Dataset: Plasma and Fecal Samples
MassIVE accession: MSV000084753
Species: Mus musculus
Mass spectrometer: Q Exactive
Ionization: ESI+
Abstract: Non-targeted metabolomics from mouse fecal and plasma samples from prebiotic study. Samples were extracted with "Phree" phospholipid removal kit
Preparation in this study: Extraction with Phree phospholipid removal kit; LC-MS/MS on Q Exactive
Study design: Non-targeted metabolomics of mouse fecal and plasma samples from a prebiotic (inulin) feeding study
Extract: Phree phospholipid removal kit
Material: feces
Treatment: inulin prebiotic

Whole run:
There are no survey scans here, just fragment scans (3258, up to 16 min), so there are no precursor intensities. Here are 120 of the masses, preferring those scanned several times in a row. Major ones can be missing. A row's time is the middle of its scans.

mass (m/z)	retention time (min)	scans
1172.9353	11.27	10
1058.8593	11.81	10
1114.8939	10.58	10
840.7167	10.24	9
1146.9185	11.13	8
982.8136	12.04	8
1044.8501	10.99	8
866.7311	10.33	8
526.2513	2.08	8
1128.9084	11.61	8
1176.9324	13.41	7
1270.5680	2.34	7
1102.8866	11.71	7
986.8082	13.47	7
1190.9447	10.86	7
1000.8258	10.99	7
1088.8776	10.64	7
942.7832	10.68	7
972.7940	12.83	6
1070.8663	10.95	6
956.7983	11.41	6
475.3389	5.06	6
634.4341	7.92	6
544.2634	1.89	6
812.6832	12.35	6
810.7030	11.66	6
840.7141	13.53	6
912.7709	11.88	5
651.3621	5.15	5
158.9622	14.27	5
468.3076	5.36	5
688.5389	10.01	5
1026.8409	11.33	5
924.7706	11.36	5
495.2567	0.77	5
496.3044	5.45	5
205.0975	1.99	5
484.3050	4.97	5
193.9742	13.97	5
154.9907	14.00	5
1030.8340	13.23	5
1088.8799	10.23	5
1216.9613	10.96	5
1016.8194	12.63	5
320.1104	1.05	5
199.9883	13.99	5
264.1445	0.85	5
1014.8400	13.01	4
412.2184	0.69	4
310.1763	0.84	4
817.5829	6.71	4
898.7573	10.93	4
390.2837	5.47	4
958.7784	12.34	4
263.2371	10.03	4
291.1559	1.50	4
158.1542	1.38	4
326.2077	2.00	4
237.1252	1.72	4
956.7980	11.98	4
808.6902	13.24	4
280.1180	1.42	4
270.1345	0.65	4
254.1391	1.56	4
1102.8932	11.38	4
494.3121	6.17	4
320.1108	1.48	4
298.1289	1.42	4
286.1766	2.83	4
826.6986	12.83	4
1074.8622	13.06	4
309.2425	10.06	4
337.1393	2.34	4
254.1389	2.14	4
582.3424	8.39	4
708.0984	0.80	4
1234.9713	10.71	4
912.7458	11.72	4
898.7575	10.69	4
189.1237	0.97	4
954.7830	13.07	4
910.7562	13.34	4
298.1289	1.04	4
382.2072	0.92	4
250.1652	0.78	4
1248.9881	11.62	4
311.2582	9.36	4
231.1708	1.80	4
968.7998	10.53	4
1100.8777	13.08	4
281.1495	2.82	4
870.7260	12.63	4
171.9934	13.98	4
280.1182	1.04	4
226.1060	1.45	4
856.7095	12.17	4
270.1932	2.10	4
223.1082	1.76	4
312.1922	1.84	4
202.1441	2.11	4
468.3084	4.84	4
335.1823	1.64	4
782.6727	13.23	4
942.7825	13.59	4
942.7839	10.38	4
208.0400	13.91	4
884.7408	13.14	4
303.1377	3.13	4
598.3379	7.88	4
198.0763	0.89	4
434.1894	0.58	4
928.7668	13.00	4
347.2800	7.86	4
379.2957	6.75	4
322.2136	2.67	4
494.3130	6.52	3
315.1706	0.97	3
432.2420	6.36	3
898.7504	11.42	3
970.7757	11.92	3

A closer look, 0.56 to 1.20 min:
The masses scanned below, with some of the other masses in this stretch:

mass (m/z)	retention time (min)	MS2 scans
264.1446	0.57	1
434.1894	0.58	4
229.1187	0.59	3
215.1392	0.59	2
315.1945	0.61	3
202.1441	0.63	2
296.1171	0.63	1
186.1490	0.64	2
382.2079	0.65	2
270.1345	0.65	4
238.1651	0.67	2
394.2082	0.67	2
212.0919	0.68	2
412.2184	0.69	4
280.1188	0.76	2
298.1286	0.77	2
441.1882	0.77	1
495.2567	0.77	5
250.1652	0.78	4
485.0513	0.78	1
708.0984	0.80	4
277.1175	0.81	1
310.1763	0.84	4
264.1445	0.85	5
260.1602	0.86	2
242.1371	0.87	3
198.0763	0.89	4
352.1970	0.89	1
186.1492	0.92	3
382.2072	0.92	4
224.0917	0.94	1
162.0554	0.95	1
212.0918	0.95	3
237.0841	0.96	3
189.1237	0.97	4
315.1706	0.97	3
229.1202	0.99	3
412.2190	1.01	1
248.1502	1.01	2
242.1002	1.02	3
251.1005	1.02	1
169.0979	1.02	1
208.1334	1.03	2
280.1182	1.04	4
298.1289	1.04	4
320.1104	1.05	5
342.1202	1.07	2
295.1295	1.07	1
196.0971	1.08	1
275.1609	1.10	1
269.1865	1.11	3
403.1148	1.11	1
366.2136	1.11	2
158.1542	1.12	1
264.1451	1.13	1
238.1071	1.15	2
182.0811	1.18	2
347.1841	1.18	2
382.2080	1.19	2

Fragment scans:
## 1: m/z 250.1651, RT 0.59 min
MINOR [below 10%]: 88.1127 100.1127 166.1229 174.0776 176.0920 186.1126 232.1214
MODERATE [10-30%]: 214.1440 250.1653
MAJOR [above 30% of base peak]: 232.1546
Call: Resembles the [M+H]+ spectrum of *NC(C=O)C(O)C(O)C(O)CO with * = one 10:1 alkyl chain (m/z 318.2275); the precursor differs by -C5H8. 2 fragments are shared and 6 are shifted. So [M+H]+ of C11H23NO5. The scaffold is a hypothesis.
Peak formulas, by exact mass:
250.1653 C11H24NO5+ (precursor)
232.1546 C11H22NO4+ (H2O lost)
214.1440 C11H20NO3+ (2 H2O lost)
176.0920 C7H14NO4+ (C4H10O lost)
166.1229 C10H16NO+
100.1127 C6H14N+
88.1127 C5H14N+

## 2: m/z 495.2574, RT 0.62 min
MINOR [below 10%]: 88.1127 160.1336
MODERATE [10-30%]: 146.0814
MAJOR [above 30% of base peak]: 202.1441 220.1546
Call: Small ions: 146.0814 C6H12NO3+. Formula: undetermined. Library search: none.

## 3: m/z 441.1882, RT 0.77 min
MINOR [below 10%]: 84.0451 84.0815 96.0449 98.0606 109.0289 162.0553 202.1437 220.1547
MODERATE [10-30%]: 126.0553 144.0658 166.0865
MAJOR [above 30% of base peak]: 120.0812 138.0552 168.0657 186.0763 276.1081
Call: Ion C20H29N2O9+, likely [M+H]+ of C20H28N2O9; structure open. Estimated probability 1.00.
Peak formulas, by exact mass:
276.1081 C11H18NO7+
186.0763 C8H12NO4+
168.0657 C8H10NO3+
166.0865 C9H12NO2+
144.0658 C6H10NO3+
138.0552 C7H8NO2+
126.0553 C6H8NO2+
120.0812 C8H10N+
98.0606 C5H8NO+

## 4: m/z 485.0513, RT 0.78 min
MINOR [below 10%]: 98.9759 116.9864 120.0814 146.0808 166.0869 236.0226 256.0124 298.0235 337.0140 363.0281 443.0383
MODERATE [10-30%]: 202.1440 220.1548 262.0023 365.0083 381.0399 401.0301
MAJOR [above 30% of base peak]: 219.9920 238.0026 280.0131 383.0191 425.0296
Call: Mass differences fit C2H4O2 to 425.0296. Small ions: 120.0814 C8H10N+. Formula: undetermined. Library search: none.

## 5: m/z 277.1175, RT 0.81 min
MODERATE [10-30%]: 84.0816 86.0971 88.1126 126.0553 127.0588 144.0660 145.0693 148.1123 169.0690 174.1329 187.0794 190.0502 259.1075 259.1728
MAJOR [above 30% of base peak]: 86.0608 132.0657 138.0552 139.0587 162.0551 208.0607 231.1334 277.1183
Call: Ion formula probably C14H17N2O4+. Estimated probability 0.53.
Peak formulas, by exact mass:
277.1183 C14H17N2O4+ (precursor)
259.1075 C14H15N2O3+ (H2O lost)
208.0607 C10H10NO4+ (C4H7N lost)
190.0502 C10H8NO3+ (C4H9NO lost)
162.0551 C9H8NO2+
148.1123 C10H14N+
144.0660 C6H10NO3+
138.0552 C7H8NO2+
132.0657 C5H10NO3+
126.0553 C6H8NO2+
86.0971 C5H12N+
86.0608 C4H8NO+
84.0816 C5H10N+

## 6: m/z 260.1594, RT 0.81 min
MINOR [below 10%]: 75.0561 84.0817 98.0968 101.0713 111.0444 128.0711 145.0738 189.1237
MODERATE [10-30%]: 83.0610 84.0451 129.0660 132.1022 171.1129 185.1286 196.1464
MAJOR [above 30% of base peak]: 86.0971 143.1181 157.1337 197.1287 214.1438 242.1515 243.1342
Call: Ion C11H22N3O4+, likely [M+H]+ of C11H21N3O4; structure open. Estimated probability 0.95.
Candidates for C11H21N3O4 [M+H]+, with the chance of each:
Gln-Ile, CCC(C)C(NC(=O)C(N)CCC(N)=O)C(=O)O (0.10)
Gln-Leu, CC(C)CC(NC(=O)C(N)CCC(N)=O)C(=O)O (0.06)
not listed (0.84)
Peak formulas, by exact mass:
243.1342 C11H19N2O4+ (NH3 lost)
242.1515 C11H20N3O3+ (H2O lost)
197.1287 C10H17N2O2+ (CH5NO2 lost)
189.1237 C8H17N2O3+ (C3H5NO lost)
185.1286 C9H17N2O2+ (C2H5NO2 lost)
171.1129 C8H15N2O2+ (C3H7NO2 lost)
157.1337 C8H17N2O+
143.1181 C7H15N2O+
132.1022 C6H14NO2+
129.0660 C5H9N2O2+
128.0711 C6H10NO2+
111.0444 C6H7O2+
101.0713 C4H9N2O+
86.0971 C5H12N+
84.0817 C5H10N+
84.0451 C4H6NO+
83.0610 C4H7N2+
75.0561 C2H7N2O+

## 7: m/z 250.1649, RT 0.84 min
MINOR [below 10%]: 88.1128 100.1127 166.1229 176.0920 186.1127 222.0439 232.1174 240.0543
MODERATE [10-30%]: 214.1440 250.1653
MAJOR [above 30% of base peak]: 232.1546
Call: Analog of *NC(C=O)C(O)C(O)C(O)CO with * = one 10:1 alkyl chain; mass difference -68.0626, -C5H8. 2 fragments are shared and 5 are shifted. Ion C11H24NO5+, neutral C11H23NO5. Treat the relationship as a lead only.
Peak formulas, by exact mass:
250.1653 C11H24NO5+ (precursor)
232.1546 C11H22NO4+ (H2O lost)
214.1440 C11H20NO3+ (2 H2O lost)
176.0920 C7H14NO4+ (C4H10O lost)
166.1229 C10H16NO+
100.1127 C6H14N+
88.1128 C5H14N+

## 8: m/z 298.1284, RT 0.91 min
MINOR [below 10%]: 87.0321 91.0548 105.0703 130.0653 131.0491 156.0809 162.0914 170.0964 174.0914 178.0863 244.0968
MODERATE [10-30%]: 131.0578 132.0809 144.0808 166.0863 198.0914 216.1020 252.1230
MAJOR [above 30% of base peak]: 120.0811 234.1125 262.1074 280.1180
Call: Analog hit: a known compound | O=CC(NC(Cc1ccccc1)C(=O)O)C(O)C(O)C(O)CO | [M+H]+ | delta -30.0106 | -CH2O. 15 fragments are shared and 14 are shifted. Likely C14H19NO6, observed as [M+H]+. The link is tentative.
Peak formulas, by exact mass:
280.1180 C14H18NO5+ (H2O lost)
262.1074 C14H16NO4+ (2 H2O lost)
252.1230 C13H18NO4+ (CH2O2 lost)
244.0968 C14H14NO3+ (3 H2O lost)
234.1125 C13H16NO3+ (CH2O2 + H2O lost)
216.1020 C13H14NO2+
198.0914 C13H12NO+
178.0863 C10H12NO2+
174.0914 C11H12NO+
170.0964 C12H12N+
166.0863 C9H12NO2+
162.0914 C10H12NO+
156.0809 C11H10N+
144.0808 C10H10N+
132.0809 C9H10N+
131.0491 C9H7O+
130.0653 C9H8N+
120.0811 C8H10N+
105.0703 C8H9+
91.0548 C7H7+

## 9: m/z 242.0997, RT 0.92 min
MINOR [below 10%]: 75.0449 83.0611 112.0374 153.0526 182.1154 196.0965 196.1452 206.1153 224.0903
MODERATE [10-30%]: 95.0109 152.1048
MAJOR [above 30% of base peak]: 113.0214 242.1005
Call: Ion C9H17NNaO5+, likely [M+Na]+ of C9H17NO5; structure open. Estimated probability 0.99.
Candidates for C9H17NO5 [M+Na]+, with the chance of each:
pantothenic acid, CC(C)(CO)C(O)C(=O)NCCC(=O)O (0.23)
not listed (0.77)
Peak formulas, by exact mass:
242.1005 C9H17NNaO5+ (precursor)
224.0903 C9H15NNaO4+ (H2O lost)
153.0526 C6H10NaO3+ (C3H7NO2 lost)
152.1048 C7H15NNaO+ (C2H2O4 lost)
113.0214 C3H6NaO3+
112.0374 C3H7NNaO2+
95.0109 C3H4NaO2+

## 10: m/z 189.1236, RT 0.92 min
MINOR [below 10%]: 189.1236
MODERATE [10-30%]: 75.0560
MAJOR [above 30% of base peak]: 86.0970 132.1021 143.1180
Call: Ion formula C8H17N2O3+; adduct and structure open. Estimated probability 1.00.
Peak formulas, by exact mass:
189.1236 C8H17N2O3+ (precursor)
143.1180 C7H15N2O+ (CH2O2 lost)
132.1021 C6H14NO2+ (C2H3NO lost)
86.0970 C5H12N+
75.0560 C2H7N2O+

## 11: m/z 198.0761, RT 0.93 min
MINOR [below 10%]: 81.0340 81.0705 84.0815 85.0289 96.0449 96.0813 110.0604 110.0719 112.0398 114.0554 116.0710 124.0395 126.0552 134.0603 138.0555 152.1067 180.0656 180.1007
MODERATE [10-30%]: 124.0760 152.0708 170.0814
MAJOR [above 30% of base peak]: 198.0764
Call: Ion formula C9H12NO4+; adduct and structure open. Estimated probability 1.00.
Candidates for C9H13NO5 [M+H-H2O]+, with the chance of each:
Succinyl-L-proline, O=C(O)CCC(=O)N1CCCC1C(=O)O (0.19)
not listed (0.81)
Peak formulas, by exact mass:
198.0764 C9H12NO4+ (precursor)
180.0656 C9H10NO3+ (H2O lost)
170.0814 C8H12NO3+ (CO lost)
152.0708 C8H10NO2+ (CH2O2 lost)
138.0555 C7H8NO2+ (C2H4O2 lost)
134.0603 C8H8NO+ (CH2O2 + H2O lost)
126.0552 C6H8NO2+ (C3H4O2 lost)
124.0760 C7H10NO+ (C2H2O3 lost)
124.0395 C6H6NO2+ (C3H6O2 lost)
116.0710 C5H10NO2+ (C4H2O2 lost)
114.0554 C5H8NO2+ (C4H4O2 lost)
112.0398 C5H6NO2+ (C4H6O2 lost)
110.0604 C6H8NO+ (C3H4O3 lost)
96.0813 C6H10N+
96.0449 C5H6NO+
85.0289 C4H5O2+
84.0815 C5H10N+
81.0705 C6H9+
81.0340 C5H5O+

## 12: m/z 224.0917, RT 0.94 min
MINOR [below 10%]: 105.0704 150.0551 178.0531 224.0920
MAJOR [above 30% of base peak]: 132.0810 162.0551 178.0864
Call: Level 3: related to the [M+H]+ ion of a known compound, O=C(O)C(Cc1ccccc1)NCC(O)CO, with -CH4 (-16.0313 Da). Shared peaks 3, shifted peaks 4. That gives C11H13NO4 ([M+H]+). The link is tentative.
Peak formulas, by exact mass:
224.0920 C11H14NO4+ (precursor)
178.0864 C10H12NO2+ (CH2O2 lost)
162.0551 C9H8NO2+ (C2H6O2 lost)
132.0810 C9H10N+ (C2H4O4 lost)
105.0704 C8H9+

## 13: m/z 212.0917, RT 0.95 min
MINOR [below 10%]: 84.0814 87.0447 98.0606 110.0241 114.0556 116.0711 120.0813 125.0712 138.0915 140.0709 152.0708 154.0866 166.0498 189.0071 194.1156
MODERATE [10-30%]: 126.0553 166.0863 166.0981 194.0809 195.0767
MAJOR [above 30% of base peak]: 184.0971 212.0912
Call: Ion formula C10H14NO4+; adduct and structure open. Estimated probability 1.00.
Peak formulas, by exact mass:
212.0912 C10H14NO4+ (precursor)
194.0809 C10H12NO3+ (H2O lost)
184.0971 C9H14NO3+ (CO lost)
166.0863 C9H12NO2+ (CH2O2 lost)
166.0498 C8H8NO3+ (C2H6O lost)
152.0708 C8H10NO2+ (C2H4O2 lost)
140.0709 C7H10NO2+ (C3H4O2 lost)
138.0915 C8H12NO+ (C2H2O3 lost)
126.0553 C6H8NO2+ (C4H6O2 lost)
120.0813 C8H10N+ (C2H4O4 lost)
116.0711 C5H10NO2+ (C5H4O2 lost)
114.0556 C5H8NO2+ (C5H6O2 lost)
110.0241 C5H4NO2+
98.0606 C5H8NO+
87.0447 C4H7O2+
84.0814 C5H10N+

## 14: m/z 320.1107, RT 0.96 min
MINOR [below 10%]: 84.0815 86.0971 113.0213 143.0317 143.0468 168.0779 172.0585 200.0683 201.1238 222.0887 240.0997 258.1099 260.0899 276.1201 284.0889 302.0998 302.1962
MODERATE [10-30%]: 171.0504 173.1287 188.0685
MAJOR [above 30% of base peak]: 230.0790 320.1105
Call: Appears at about the same time as scan 8, and the two masses fit one molecule, C14H19NO6, as [M+H]+ there and [M+Na]+ here. Likely O=C(O)C(Cc1ccccc1)NCC(=O)C(O)C(O)CO (C14H19NO6, [M+Na]+). Estimated probability 0.70.
Candidates for C14H19NO6 [M+Na]+, with the chance of each:
O=C(O)C(Cc1ccccc1)NCC(=O)C(O)C(O)CO (0.70)
O=C(O)C(Cc1ccccc1)NC1OC(CO)C(O)C1O (0.03)
O=C(O)C(Cc1ccccc1)NCC1(O)OCC(O)C1O (0.03)
not listed (0.24)
Peak formulas, by exact mass:
320.1105 C14H19NNaO6+ (precursor)
302.0998 C14H17NNaO5+ (H2O lost)
276.1201 C13H19NNaO4+ (CO2 lost)
260.0899 C12H15NNaO4+ (C2H4O2 lost)
258.1099 C13H17NNaO3+ (CH2O3 lost)
240.0997 C13H15NNaO2+ (CH4O4 lost)
230.0790 C11H13NNaO3+ (C3H6O3 lost)
200.0683 C10H11NNaO2+
188.0685 C9H11NNaO2+
172.0585 C5H11NNaO4+
168.0779 C10H11NNa+
143.0468 C8H8NaO+
143.0317 C4H8NaO4+
113.0213 C3H6NaO3+
86.0971 C5H12N+
84.0815 C5H10N+

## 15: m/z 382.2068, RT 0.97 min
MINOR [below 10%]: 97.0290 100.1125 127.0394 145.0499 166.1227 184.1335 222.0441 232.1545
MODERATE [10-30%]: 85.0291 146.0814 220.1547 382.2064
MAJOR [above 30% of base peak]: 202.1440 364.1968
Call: Ion C16H32NO9+, likely [M+H]+ of C16H31NO9; structure open. Estimated probability 0.94.
Peak formulas, by exact mass:
382.2064 C16H32NO9+ (precursor)
364.1968 C16H30NO8+ (H2O lost)
232.1545 C11H22NO4+
220.1547 C10H22NO4+
202.1440 C10H20NO3+
184.1335 C10H18NO2+
146.0814 C6H12NO3+
127.0394 C6H7O3+
85.0291 C4H5O2+

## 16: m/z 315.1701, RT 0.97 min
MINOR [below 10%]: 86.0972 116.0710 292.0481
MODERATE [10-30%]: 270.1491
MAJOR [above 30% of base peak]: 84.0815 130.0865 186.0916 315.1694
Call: Ion formula C18H23N2O3+; adduct and structure open. Estimated probability 0.98.
Peak formulas, by exact mass:
315.1694 C18H23N2O3+ (precursor)
270.1491 C17H20NO2+ (CH3NO lost)
186.0916 C12H12NO+
130.0865 C6H12NO2+
84.0815 C5H10N+

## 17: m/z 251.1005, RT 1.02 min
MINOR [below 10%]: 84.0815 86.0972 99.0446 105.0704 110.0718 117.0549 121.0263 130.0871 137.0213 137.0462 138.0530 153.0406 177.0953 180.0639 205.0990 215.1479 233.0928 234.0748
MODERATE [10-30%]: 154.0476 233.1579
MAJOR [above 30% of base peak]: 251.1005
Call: Ion C10H16N2NaO4+, likely [M+Na]+ of C10H16N2O4; structure open. This ion alone may not settle the call. Estimated probability 0.92.
Peak formulas, by exact mass:
251.1005 C10H16N2NaO4+ (precursor)
234.0748 C10H13NNaO4+ (NH3 lost)
154.0476 C5H9NNaO3+ (C5H7NO lost)
138.0530 C5H9NNaO2+
84.0815 C5H10N+

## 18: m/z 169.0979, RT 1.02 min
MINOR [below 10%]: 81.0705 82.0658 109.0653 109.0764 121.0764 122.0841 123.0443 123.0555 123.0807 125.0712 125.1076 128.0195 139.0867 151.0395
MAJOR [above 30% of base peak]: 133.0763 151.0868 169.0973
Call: Ion C8H13N2O2+, likely [M+H]+ of C8H12N2O2; structure open. Estimated probability 0.94.
Candidates for C8H12N2O2 [M+H]+, with the chance of each:
2-[5-(2-hydroxyethyl)pyrazin-2-yl]ethanol, OCCc1cnc(CCO)cn1 (0.34)
2-[3-(2-hydroxyethyl)pyrazin-2-yl]ethanol, OCCc1nccnc1CCO (0.25)
not listed (0.41)
Peak formulas, by exact mass:
169.0973 C8H13N2O2+ (precursor)
151.0868 C8H11N2O+ (H2O lost)
139.0867 C7H11N2O+ (CH2O lost)
133.0763 C8H9N2+ (2 H2O lost)
121.0764 C7H9N2+ (CH4O2 lost)
109.0653 C7H9O+ (CH4N2O lost)
82.0658 C5H8N+ (C3H5NO2 lost)

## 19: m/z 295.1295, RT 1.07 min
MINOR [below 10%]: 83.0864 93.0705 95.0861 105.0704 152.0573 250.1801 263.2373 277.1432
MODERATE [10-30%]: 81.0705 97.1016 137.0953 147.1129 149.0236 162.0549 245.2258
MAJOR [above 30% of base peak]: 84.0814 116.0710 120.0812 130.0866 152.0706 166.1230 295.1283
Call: Ion formula probably C14H19N2O5+. Estimated probability 0.87.
Peak formulas, by exact mass:
295.1283 C14H19N2O5+ (precursor)
166.1230 C10H16NO+
162.0549 C9H8NO2+
152.0706 C8H10NO2+
149.0236 C8H5O3+
147.1129 C6H15N2O2+
130.0866 C6H12NO2+
120.0812 C8H10N+
116.0710 C5H10NO2+
105.0704 C8H9+
97.1016 C7H13+
95.0861 C7H11+
93.0705 C7H9+
84.0814 C5H10N+
83.0864 C6H11+
81.0705 C6H9+

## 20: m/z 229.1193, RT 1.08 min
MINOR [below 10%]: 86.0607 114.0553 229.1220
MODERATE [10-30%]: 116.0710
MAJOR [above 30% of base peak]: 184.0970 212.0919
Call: Ion C10H17N2O4+, likely [M+H]+ of C10H16N2O4; structure open. Estimated probability 0.97.
Candidates for C10H16N2O4 [M+H]+, with the chance of each:
NC(=O)CCCC(=O)N1CCCC1C(=O)O (in silico) (0.21)
not listed (0.79)
Peak formulas, by exact mass:
212.0919 C10H14NO4+ (NH3 lost)
184.0970 C9H14NO3+ (CH3NO lost)
116.0710 C5H10NO2+
114.0553 C5H8NO2+
86.0607 C4H8NO+

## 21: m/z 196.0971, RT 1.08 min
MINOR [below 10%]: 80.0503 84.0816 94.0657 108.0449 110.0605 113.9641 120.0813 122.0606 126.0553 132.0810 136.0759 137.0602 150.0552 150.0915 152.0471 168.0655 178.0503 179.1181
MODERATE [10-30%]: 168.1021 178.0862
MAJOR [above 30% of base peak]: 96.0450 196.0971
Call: Ion formula C10H14NO3+; adduct and structure open. Estimated probability 1.00.
Peak formulas, by exact mass:
196.0971 C10H14NO3+ (precursor)
178.0862 C10H12NO2+ (H2O lost)
168.1021 C9H14NO2+ (CO lost)
168.0655 C8H10NO3+ (C2H4 lost)
150.0915 C9H12NO+ (CH2O2 lost)
150.0552 C8H8NO2+ (C2H6O lost)
136.0759 C8H10NO+ (C2H4O2 lost)
126.0553 C6H8NO2+ (C4H6O lost)
122.0606 C7H8NO+ (C3H6O2 lost)
108.0449 C6H6NO+ (C4H8O2 lost)
96.0450 C5H6NO+
84.0816 C5H10N+

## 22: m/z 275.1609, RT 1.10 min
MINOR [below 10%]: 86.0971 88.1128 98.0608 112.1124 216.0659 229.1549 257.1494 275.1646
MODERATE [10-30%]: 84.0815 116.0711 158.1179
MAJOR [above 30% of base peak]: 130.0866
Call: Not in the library, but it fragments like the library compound (CCCNCC(=O)NC(C(=O)O)C(C)C) offset by +58.0055 = +C2H2O2. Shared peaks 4, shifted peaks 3. Formula C12H22N2O5, [M+H]+. The link is tentative.
Peak formulas, by exact mass:
229.1549 C11H21N2O3+ (CH2O2 lost)
158.1179 C8H16NO2+
130.0866 C6H12NO2+
116.0711 C5H10NO2+
112.1124 C7H14N+

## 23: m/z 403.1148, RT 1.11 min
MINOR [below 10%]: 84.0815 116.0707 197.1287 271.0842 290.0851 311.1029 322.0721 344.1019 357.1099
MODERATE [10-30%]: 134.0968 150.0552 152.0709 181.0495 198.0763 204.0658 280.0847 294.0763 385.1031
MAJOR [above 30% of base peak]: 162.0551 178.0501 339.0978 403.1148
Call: Ion C19H19N2O8+, likely [M+H]+ of C19H18N2O8; structure open. Estimated probability 0.75.
Peak formulas, by exact mass:
403.1148 C19H19N2O8+ (precursor)
385.1031 C19H17N2O7+ (H2O lost)
339.0978 C18H15N2O5+ (CH2O2 + H2O lost)
322.0721 C18H12NO5+
311.1029 C17H15N2O4+ (C2H4O4 lost)
294.0763 C17H12NO4+
280.0847 C16H12N2O3+•
204.0658 C11H10NO3+
198.0763 C9H12NO4+
181.0495 C9H9O4+
178.0501 C9H8NO3+
162.0551 C9H8NO2+
152.0709 C8H10NO2+
150.0552 C8H8NO2+
134.0968 C9H12N+
84.0815 C5H10N+

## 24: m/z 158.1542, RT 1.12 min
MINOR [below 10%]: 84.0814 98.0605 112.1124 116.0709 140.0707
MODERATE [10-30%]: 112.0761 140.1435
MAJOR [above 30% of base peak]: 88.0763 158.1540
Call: Ion C9H20NO+, likely [M+H]+ of C9H19NO; structure open. Estimated probability 0.95.
Candidates for C9H19NO [M+H]+, with the chance of each:
N-pentylbutanamide, CCCCCNC(=O)CCC (0.10)
not listed (0.90)
Peak formulas, by exact mass:
158.1540 C9H20NO+ (precursor)
140.1435 C9H18N+ (H2O lost)
88.0763 C4H10NO+ (C5H10 lost)
84.0814 C5H10N+ (C4H10O lost)

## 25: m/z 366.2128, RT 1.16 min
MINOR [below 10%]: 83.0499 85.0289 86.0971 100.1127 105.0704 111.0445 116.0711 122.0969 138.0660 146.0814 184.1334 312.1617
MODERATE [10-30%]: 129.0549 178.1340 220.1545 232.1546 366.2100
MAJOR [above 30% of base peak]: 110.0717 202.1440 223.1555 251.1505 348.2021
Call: Level 4: C16H32NO8+.
Peak formulas, by exact mass:
366.2100 C16H32NO8+ (precursor)
348.2021 C16H30NO7+ (H2O lost)
251.1505 C11H23O6+
232.1546 C11H22NO4+
223.1555 C10H23O5+
220.1545 C10H22NO4+
202.1440 C10H20NO3+
184.1334 C10H18NO2+
146.0814 C6H12NO3+
129.0549 C6H9O3+
122.0969 C8H12N+
111.0445 C6H7O2+
105.0704 C8H9+
100.1127 C6H14N+
86.0971 C5H12N+
85.0289 C4H5O2+
83.0499 C5H7O+

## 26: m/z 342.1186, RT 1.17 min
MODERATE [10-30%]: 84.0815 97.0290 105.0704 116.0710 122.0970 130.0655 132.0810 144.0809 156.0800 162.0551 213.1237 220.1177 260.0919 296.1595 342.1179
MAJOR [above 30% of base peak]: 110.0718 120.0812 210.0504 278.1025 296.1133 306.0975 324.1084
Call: Ion C15H20NO8+, likely [M+H]+ of C15H19NO8; structure open. Estimated probability 0.98.
Candidates for C15H19NO8 [M+H]+, with the chance of each:
O=C(O)C(Cc1ccccc1)NC(=O)C1OC(O)C(O)C(O)C1O (in silico) (0.11)
O=CC(O)C(O)C(O)C(O)C(=O)NC(Cc1ccccc1)C(=O)O (in silico) (0.05)
not listed (0.84)
Peak formulas, by exact mass:
342.1179 C15H20NO8+ (precursor)
324.1084 C15H18NO7+ (H2O lost)
306.0975 C15H16NO6+ (2 H2O lost)
296.1133 C14H18NO6+ (CH2O2 lost)
278.1025 C14H16NO5+ (CH2O2 + H2O lost)
260.0919 C14H14NO4+
162.0551 C9H8NO2+
144.0809 C10H10N+
132.0810 C9H10N+
130.0655 C9H8N+
122.0970 C8H12N+
120.0812 C8H10N+
116.0710 C5H10NO2+
105.0704 C8H9+
97.0290 C5H5O2+
84.0815 C5H10N+

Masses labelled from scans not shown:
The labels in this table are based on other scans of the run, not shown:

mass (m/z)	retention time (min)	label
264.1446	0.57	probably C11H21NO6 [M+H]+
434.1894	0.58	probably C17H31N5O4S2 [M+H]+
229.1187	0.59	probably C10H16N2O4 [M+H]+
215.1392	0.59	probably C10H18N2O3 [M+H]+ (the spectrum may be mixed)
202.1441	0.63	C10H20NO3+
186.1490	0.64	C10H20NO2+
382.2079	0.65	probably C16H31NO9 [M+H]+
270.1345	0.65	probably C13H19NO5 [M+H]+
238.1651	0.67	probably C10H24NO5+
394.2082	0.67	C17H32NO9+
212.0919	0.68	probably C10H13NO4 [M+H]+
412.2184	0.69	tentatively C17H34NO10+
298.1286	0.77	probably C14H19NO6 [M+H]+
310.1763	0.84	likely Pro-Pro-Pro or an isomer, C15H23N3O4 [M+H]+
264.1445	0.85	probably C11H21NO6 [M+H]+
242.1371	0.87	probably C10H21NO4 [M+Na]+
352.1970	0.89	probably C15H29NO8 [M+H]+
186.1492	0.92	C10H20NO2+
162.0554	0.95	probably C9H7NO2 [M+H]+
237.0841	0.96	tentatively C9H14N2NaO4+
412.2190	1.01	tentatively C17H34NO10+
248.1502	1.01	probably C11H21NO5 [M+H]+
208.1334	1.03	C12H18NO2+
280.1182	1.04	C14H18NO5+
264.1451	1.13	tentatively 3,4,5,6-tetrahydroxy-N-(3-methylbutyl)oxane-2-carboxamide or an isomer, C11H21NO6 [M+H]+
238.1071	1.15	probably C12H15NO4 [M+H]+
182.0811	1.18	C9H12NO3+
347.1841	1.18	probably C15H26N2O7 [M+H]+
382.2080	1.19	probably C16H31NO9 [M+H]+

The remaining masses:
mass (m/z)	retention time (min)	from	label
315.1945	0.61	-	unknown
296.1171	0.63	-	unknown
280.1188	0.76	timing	probably [M+H-H2O]+ of the molecule that gives 298.1286 (C14H19NO6)
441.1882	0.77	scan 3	probably C20H28N2O9 [M+H]+
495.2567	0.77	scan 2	unknown
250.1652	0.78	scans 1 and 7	probably C11H23NO5 [M+H]+
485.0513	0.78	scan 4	unknown
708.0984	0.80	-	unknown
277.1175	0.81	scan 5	tentatively C14H17N2O4+
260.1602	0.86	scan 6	probably C11H21N3O4 [M+H]+
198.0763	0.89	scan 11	C9H12NO4+
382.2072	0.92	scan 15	probably C16H31NO9 [M+H]+
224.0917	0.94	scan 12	probably C11H13NO4 [M+H]+
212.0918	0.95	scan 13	C10H14NO4+
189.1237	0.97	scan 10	C8H17N2O3+
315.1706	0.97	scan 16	C18H23N2O3+
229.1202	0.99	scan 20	probably C10H16N2O4 [M+H]+
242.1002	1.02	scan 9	probably C9H17NO5 [M+Na]+
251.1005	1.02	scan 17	probably C10H16N2O4 [M+Na]+
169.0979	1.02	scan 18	probably C8H12N2O2 [M+H]+
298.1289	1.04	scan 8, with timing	probably [M+H]+ of the molecule that gives 320.1104 (likely O=C(O)C(Cc1ccccc1)NCC(=O)C(O)C(O)CO)
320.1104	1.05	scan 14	likely O=C(O)C(Cc1ccccc1)NCC(=O)C(O)C(O)CO, C14H19NO6 [M+Na]+
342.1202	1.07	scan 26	probably C15H19NO8 [M+H]+
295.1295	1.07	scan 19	tentatively C14H19N2O5+
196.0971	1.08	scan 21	C10H14NO3+
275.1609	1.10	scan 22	probably C12H22N2O5 [M+H]+
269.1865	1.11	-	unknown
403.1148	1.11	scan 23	probably C19H18N2O8 [M+H]+
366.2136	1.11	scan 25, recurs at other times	C16H32NO8+ (perhaps background, or a peak's tail)
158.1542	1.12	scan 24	probably C9H19NO [M+H]+

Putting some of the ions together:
- At 0.77 min, 2 masses probably come from one molecule, C14H19NO6: 298.1286 [M+H]+ and 280.1188 [M+H-H2O]+.
- At 1.05 min, 2 masses probably come from one molecule, likely O=C(O)C(Cc1ccccc1)NCC(=O)C(O)C(O)CO (C14H19NO6): 320.1104 [M+Na]+ and 298.1289 [M+H]+.